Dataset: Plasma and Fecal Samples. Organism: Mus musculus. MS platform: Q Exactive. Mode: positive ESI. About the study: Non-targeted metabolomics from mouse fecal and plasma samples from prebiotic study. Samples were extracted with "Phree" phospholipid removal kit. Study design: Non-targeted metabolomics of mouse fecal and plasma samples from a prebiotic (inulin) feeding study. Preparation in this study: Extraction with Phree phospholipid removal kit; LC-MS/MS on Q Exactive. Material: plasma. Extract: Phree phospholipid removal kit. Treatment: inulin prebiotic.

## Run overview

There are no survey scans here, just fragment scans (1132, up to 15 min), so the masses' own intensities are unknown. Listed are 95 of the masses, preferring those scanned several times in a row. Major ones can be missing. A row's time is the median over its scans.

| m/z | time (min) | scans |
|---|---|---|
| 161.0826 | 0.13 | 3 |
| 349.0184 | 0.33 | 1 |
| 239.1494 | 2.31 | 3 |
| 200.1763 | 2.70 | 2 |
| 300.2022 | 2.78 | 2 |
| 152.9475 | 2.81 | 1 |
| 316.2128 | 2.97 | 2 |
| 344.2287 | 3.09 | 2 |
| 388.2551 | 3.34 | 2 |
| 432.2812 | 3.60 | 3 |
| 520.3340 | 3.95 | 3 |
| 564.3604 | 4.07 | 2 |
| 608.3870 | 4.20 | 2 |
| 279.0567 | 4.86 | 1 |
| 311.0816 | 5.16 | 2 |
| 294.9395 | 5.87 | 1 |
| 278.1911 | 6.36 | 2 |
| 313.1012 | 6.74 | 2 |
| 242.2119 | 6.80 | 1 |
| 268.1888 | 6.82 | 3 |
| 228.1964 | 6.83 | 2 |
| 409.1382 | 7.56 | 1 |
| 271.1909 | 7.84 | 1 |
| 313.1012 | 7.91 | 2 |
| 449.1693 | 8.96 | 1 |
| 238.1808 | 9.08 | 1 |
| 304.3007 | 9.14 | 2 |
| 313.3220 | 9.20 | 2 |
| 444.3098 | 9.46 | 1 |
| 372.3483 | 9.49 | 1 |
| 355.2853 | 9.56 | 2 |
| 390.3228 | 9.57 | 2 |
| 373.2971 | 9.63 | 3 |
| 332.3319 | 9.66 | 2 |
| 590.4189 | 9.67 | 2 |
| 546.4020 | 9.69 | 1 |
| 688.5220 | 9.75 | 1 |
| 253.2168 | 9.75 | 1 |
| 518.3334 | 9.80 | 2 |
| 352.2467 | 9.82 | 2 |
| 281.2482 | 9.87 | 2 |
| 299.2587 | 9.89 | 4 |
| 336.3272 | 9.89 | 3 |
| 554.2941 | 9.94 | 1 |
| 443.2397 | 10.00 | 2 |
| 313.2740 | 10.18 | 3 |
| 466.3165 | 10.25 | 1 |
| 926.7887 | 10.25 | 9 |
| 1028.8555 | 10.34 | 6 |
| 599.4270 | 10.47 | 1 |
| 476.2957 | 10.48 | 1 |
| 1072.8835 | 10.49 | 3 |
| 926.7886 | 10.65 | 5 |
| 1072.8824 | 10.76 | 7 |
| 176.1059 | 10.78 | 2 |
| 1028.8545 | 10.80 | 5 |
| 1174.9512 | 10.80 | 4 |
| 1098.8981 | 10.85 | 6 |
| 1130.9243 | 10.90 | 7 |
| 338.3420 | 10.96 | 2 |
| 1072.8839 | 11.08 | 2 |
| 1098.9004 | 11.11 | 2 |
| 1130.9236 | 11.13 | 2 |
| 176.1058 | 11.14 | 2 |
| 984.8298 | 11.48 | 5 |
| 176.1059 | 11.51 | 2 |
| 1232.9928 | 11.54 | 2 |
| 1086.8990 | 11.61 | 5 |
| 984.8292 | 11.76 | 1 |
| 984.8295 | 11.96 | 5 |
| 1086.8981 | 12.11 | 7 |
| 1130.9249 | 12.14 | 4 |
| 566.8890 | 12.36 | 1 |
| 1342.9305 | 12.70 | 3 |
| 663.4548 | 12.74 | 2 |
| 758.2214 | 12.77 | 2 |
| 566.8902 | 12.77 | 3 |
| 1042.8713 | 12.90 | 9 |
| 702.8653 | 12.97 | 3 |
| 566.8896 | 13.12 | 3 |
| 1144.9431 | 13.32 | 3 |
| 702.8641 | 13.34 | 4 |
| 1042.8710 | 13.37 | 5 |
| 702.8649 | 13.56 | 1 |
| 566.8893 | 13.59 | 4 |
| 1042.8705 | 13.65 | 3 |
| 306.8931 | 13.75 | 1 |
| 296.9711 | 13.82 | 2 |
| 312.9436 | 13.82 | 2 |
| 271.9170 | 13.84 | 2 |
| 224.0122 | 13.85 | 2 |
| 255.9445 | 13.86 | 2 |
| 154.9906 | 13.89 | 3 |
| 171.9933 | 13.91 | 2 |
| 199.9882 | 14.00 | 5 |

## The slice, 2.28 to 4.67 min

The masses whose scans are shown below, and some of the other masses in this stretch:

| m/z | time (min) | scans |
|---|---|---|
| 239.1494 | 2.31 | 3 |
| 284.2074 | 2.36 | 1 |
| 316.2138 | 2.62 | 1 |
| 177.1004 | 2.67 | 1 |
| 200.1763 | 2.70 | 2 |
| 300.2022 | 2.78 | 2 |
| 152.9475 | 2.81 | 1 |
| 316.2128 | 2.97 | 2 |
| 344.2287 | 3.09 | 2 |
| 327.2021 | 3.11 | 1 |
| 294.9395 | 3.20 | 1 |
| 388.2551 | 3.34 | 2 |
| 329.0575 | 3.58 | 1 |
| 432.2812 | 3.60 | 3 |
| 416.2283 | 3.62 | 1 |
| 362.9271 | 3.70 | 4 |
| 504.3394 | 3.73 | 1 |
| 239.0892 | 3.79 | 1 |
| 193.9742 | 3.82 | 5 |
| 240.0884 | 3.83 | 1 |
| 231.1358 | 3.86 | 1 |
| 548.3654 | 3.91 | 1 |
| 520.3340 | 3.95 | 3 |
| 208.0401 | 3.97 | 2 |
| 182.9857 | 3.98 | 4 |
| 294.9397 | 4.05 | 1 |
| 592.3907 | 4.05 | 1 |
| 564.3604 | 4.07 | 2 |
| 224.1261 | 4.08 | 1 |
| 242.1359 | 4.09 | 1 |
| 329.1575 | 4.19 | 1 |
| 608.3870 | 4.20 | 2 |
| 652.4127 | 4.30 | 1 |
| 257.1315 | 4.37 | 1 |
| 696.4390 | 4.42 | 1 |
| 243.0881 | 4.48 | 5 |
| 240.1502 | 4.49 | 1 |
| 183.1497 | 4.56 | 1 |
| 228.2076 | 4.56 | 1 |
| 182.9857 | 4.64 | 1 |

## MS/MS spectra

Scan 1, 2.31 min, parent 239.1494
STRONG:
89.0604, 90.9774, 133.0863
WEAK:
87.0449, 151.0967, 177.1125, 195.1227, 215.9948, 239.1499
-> Composition C10H23O6+; not identified further. Confidence 1.00. Likely class: Organooxygen compounds. May be an in-source fragment.
Peak formulas, by exact mass:
  239.1499 precursor
  177.1125 C8H17O4+ (C2H6O2 lost)
  133.0863 C6H13O3+
  89.0604 C4H9O2+

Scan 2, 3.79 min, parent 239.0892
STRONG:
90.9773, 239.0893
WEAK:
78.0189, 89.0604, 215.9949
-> Composition C10H16NaO5+; not identified further. Another ion of the same compound would help confirm this.

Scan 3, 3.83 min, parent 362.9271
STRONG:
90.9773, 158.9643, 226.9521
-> Likely salt cluster ion. Confidence 0.94.

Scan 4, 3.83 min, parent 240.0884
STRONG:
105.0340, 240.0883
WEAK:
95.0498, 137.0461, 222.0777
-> Likely N-(7H-purin-6-yl)benzamide, O=C(Nc1ncnc2nc[nH]c12)c1ccccc1 (C12H9N5O, [M+H]+). Confidence 0.71.
Peak formulas, by exact mass:
  240.0883 precursor
  222.0777 C12H8N5+ (H2O lost)
  137.0461 C5H5N4O+
  105.0340 C7H5O+ benzoyl
Ranked candidates for C12H9N5O [M+H]+:
  N-(7H-purin-6-yl)benzamide, O=C(Nc1ncnc2nc[nH]c12)c1ccccc1 71%
  other 29%

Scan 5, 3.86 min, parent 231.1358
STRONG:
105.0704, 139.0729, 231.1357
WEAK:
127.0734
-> Tentatively 2-N-[(2-methylphenyl)methyl]-1,3,5-triazine-2,4,6-triamine, Cc1ccccc1CNc1nc(N)nc(N)n1 (C11H14N6, [M+H]+). Confidence 0.51. Likely class: Benzene and substituted derivatives.
Ranked candidates for C11H14N6 [M+H]+:
  2-N-[(2-methylphenyl)methyl]-1,3,5-triazine-2,4,6-triamine, Cc1ccccc1CNc1nc(N)nc(N)n1 51%
  2-N-[(4-methylphenyl)methyl]-1,3,5-triazine-2,4,6-triamine, Cc1ccc(CNc2nc(N)nc(N)n2)cc1 4%
  other 45%

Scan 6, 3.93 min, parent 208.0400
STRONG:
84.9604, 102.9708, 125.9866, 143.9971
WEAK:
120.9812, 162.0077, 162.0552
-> Reads as calcium adduct ion (CaC7H10N3O2+). Confidence 0.80.

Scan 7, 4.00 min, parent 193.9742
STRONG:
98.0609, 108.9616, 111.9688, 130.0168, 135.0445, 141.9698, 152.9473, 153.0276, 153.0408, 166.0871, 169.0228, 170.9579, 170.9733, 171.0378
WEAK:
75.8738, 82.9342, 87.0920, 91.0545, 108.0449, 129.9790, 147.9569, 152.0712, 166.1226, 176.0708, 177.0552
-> Formula: undetermined. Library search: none.

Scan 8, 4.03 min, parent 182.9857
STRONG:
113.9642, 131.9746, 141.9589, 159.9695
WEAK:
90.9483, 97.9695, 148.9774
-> Likely inorganic or metal-containing ion. Confidence 0.80.

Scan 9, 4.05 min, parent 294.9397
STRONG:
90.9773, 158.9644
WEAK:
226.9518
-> Likely salt cluster ion. Confidence 0.80.

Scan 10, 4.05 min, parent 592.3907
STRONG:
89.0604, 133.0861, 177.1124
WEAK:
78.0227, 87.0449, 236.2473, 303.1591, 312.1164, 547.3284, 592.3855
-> Ion C26H58NO13+, likely [M+NH4]+ of C26H54O13; structure open. Confidence 0.76. Likely class: Organooxygen compounds.
Peak formulas, by exact mass:
  592.3855 precursor
  303.1591 C18H23O4+
  177.1124 C8H17O4+
  133.0861 C6H13O3+
  89.0604 C4H9O2+
  87.0449 C4H7O2+
Ranked candidates for C26H54O13 [M+NH4]+:
  CCOCCOCCOCCOCCOCCOCCOCCOCCOCCOCCOCCOCCO 43%
  OCCOCCOCCOCCOCCOCCCCOCCOCCOCCOCCOCCOCCO 5%
  other 52%

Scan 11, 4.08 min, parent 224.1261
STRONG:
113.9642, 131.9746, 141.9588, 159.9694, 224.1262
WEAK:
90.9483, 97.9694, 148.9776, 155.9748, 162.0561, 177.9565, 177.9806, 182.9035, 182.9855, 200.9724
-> Likely inorganic or metal-containing ion. Confidence 0.80.

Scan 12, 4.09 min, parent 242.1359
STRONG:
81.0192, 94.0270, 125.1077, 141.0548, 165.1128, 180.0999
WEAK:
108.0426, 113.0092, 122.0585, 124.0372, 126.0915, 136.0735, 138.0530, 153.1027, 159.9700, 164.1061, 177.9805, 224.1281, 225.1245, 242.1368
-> Low-mass fragments fit 165.1128 C7H17O4+. Formula: undetermined. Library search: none.

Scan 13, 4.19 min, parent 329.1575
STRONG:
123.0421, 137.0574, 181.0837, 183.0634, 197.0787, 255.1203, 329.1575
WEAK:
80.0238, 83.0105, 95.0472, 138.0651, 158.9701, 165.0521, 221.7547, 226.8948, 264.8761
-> Ion C14H26NaO7+, likely [M+Na]+ of C14H26O7; structure open. Confidence 0.81.
Peak formulas, by exact mass:
  329.1575 precursor
  255.1203 C11H20NaO5+ (C3H6O2 lost)
  197.0787 C8H14NaO4+
  183.0634 C7H12NaO4+
  181.0837 C8H14NaO3+
  165.0521 C7H10NaO3+
  137.0574 C6H10NaO2+
  123.0421 C5H8NaO2+
  95.0472 C4H8NaO+
  83.0105 C2H4NaO2+

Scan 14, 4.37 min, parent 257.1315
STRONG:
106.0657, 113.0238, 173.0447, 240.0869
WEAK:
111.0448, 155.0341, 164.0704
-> Low-mass fragments fit 111.0448 C6H7O2+, 106.0657 C7H8N+. Formula: undetermined. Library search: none.

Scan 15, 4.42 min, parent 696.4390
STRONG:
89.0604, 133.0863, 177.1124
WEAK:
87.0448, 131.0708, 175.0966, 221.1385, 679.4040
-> Likely HO-PEG15-OH, OCCOCCOCCOCCOCCOCCOCCOCCOCCOCCOCCOCCOCCOCCOCCO (C30H62O16, [M+NH4]+). Confidence 0.89. Likely class: Organooxygen compounds.
Peak formulas, by exact mass:
  177.1124 C8H17O4+ from *CCOCCOCCOCCO
  133.0863 C6H13O3+ from *CCOCCOCCO
  131.0708 C6H11O3+
  89.0604 C4H9O2+ from *CCOCCO
  87.0448 C4H7O2+
Ranked candidates for C30H62O16 [M+NH4]+:
  HO-PEG15-OH, OCCOCCOCCOCCOCCOCCOCCOCCOCCOCCOCCOCCOCCOCCOCCO 89%
  other 11%

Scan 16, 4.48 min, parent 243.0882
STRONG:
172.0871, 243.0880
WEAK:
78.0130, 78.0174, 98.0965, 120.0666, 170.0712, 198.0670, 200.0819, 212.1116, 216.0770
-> Likely lumichrome, Cc1cc2nc3[nH]c(=O)[nH]c(=O)c3nc2cc1C (C12H10N4O2, [M+H]+). Confidence 0.76. Likely class: Pteridines and derivatives.
Peak formulas, by exact mass:
  243.0880 precursor
  216.0770 C11H10N3O2+ (HCN lost)
  200.0819 C11H10N3O+ (HNCO lost)
  198.0670 C11H8N3O+ (CH3NO lost)
  172.0871 C10H10N3+ (C2HNO2 lost)
  170.0712 C10H8N3+ (C2H3NO2 lost)
Ranked candidates for C12H10N4O2 [M+H]+:
  lumichrome, Cc1cc2nc3[nH]c(=O)[nH]c(=O)c3nc2cc1C 76%
  other 24%

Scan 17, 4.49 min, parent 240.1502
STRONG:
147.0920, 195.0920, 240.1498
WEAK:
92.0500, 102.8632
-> Ion C15H18N3+, likely [M+H]+ of C15H17N3; structure open. Confidence 0.96.
Peak formulas, by exact mass:
  240.1498 precursor
  195.0920 C13H11N2+ (C2H7N lost)
  147.0920 C9H11N2+ (C6H7N lost)
  92.0500 C6H6N+
Ranked candidates for C15H17N3 [M+H]+:
  1,1-dimethyl-2,3-diphenylguanidine, CN(C)C(=Nc1ccccc1)Nc1ccccc1 43%
  other 57%

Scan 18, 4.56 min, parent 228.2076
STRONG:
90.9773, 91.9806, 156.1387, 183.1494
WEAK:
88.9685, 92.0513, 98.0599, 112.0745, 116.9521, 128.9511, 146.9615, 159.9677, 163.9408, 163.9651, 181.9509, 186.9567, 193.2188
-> Likely inorganic or metal-containing ion. This scan alone may not settle the call. Confidence 0.78.

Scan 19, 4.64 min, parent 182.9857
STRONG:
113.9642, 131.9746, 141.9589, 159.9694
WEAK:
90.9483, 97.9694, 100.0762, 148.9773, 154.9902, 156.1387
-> Likely inorganic or metal-containing ion. Confidence 0.80.

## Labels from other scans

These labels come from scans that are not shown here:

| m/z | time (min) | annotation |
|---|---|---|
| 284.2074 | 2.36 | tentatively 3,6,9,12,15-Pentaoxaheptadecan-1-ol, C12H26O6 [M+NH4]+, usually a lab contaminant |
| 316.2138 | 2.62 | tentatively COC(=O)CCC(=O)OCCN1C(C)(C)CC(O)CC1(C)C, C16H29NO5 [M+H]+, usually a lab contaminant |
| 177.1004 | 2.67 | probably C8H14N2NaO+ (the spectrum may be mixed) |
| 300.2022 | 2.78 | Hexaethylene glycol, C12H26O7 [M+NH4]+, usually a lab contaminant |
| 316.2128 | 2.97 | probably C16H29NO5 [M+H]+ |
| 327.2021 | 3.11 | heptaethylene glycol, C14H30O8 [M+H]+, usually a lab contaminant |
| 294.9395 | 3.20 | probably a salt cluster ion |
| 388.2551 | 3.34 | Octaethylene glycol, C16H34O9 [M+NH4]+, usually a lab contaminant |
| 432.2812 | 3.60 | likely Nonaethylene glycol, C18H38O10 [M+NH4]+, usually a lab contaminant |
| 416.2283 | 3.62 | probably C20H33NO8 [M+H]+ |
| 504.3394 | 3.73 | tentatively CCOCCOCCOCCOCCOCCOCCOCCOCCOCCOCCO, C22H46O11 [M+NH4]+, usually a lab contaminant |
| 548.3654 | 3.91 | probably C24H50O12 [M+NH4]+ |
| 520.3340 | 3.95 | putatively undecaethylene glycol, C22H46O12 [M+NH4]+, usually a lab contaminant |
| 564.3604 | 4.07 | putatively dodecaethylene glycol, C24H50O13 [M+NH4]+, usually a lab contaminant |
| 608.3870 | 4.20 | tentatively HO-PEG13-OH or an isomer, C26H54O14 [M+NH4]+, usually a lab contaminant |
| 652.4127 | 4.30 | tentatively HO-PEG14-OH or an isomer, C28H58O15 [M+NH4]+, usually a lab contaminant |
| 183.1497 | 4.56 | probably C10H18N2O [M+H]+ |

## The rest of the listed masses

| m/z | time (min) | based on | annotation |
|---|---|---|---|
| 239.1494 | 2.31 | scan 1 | C10H23O6+ |
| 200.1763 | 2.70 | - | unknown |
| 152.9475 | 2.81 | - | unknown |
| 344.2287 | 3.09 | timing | probably [M+NH4]+ of the molecule that gives 327.2021 (heptaethylene glycol), usually a lab contaminant |
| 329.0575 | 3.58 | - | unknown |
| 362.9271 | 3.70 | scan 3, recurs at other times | probably a salt cluster ion (perhaps background, or a peak's tail) |
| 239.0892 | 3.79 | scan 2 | probably C10H16NaO5+ |
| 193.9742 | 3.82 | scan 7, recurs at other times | unknown (perhaps background, or a peak's tail) |
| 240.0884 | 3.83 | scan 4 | likely N-(7H-purin-6-yl)benzamide, C12H9N5O [M+H]+ |
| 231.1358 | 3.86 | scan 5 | tentatively 2-N-[(2-methylphenyl)methyl]-1,3,5-triazine-2,4,6-triamine, C11H14N6 [M+H]+ |
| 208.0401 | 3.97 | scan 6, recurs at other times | probably a calcium adduct ion (perhaps background, or a peak's tail) |
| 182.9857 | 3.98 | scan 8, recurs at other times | probably an inorganic or metal-containing ion (perhaps background, or a peak's tail) |
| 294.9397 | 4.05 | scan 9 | probably a salt cluster ion |
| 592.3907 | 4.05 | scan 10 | probably C26H54O13 [M+NH4]+ |
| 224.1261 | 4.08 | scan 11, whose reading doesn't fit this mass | unknown |
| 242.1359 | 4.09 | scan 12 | unknown |
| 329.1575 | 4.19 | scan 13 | probably C14H26O7 [M+Na]+ |
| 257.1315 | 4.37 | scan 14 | unknown |
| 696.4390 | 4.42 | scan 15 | likely HO-PEG15-OH, C30H62O16 [M+NH4]+, usually a lab contaminant |
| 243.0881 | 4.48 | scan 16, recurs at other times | likely lumichrome, C12H10N4O2 [M+H]+ (perhaps background, or a peak's tail) |
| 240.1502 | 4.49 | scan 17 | probably C15H17N3 [M+H]+ |
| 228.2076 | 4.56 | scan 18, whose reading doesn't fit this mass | unknown |
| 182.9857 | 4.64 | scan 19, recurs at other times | probably an inorganic or metal-containing ion (perhaps background, or a peak's tail) |

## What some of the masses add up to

- At 3.11 min, 2 masses probably come from one molecule, heptaethylene glycol (C14H30O8), usually a lab contaminant: 327.2021 [M+H]+ and 344.2287 [M+NH4]+.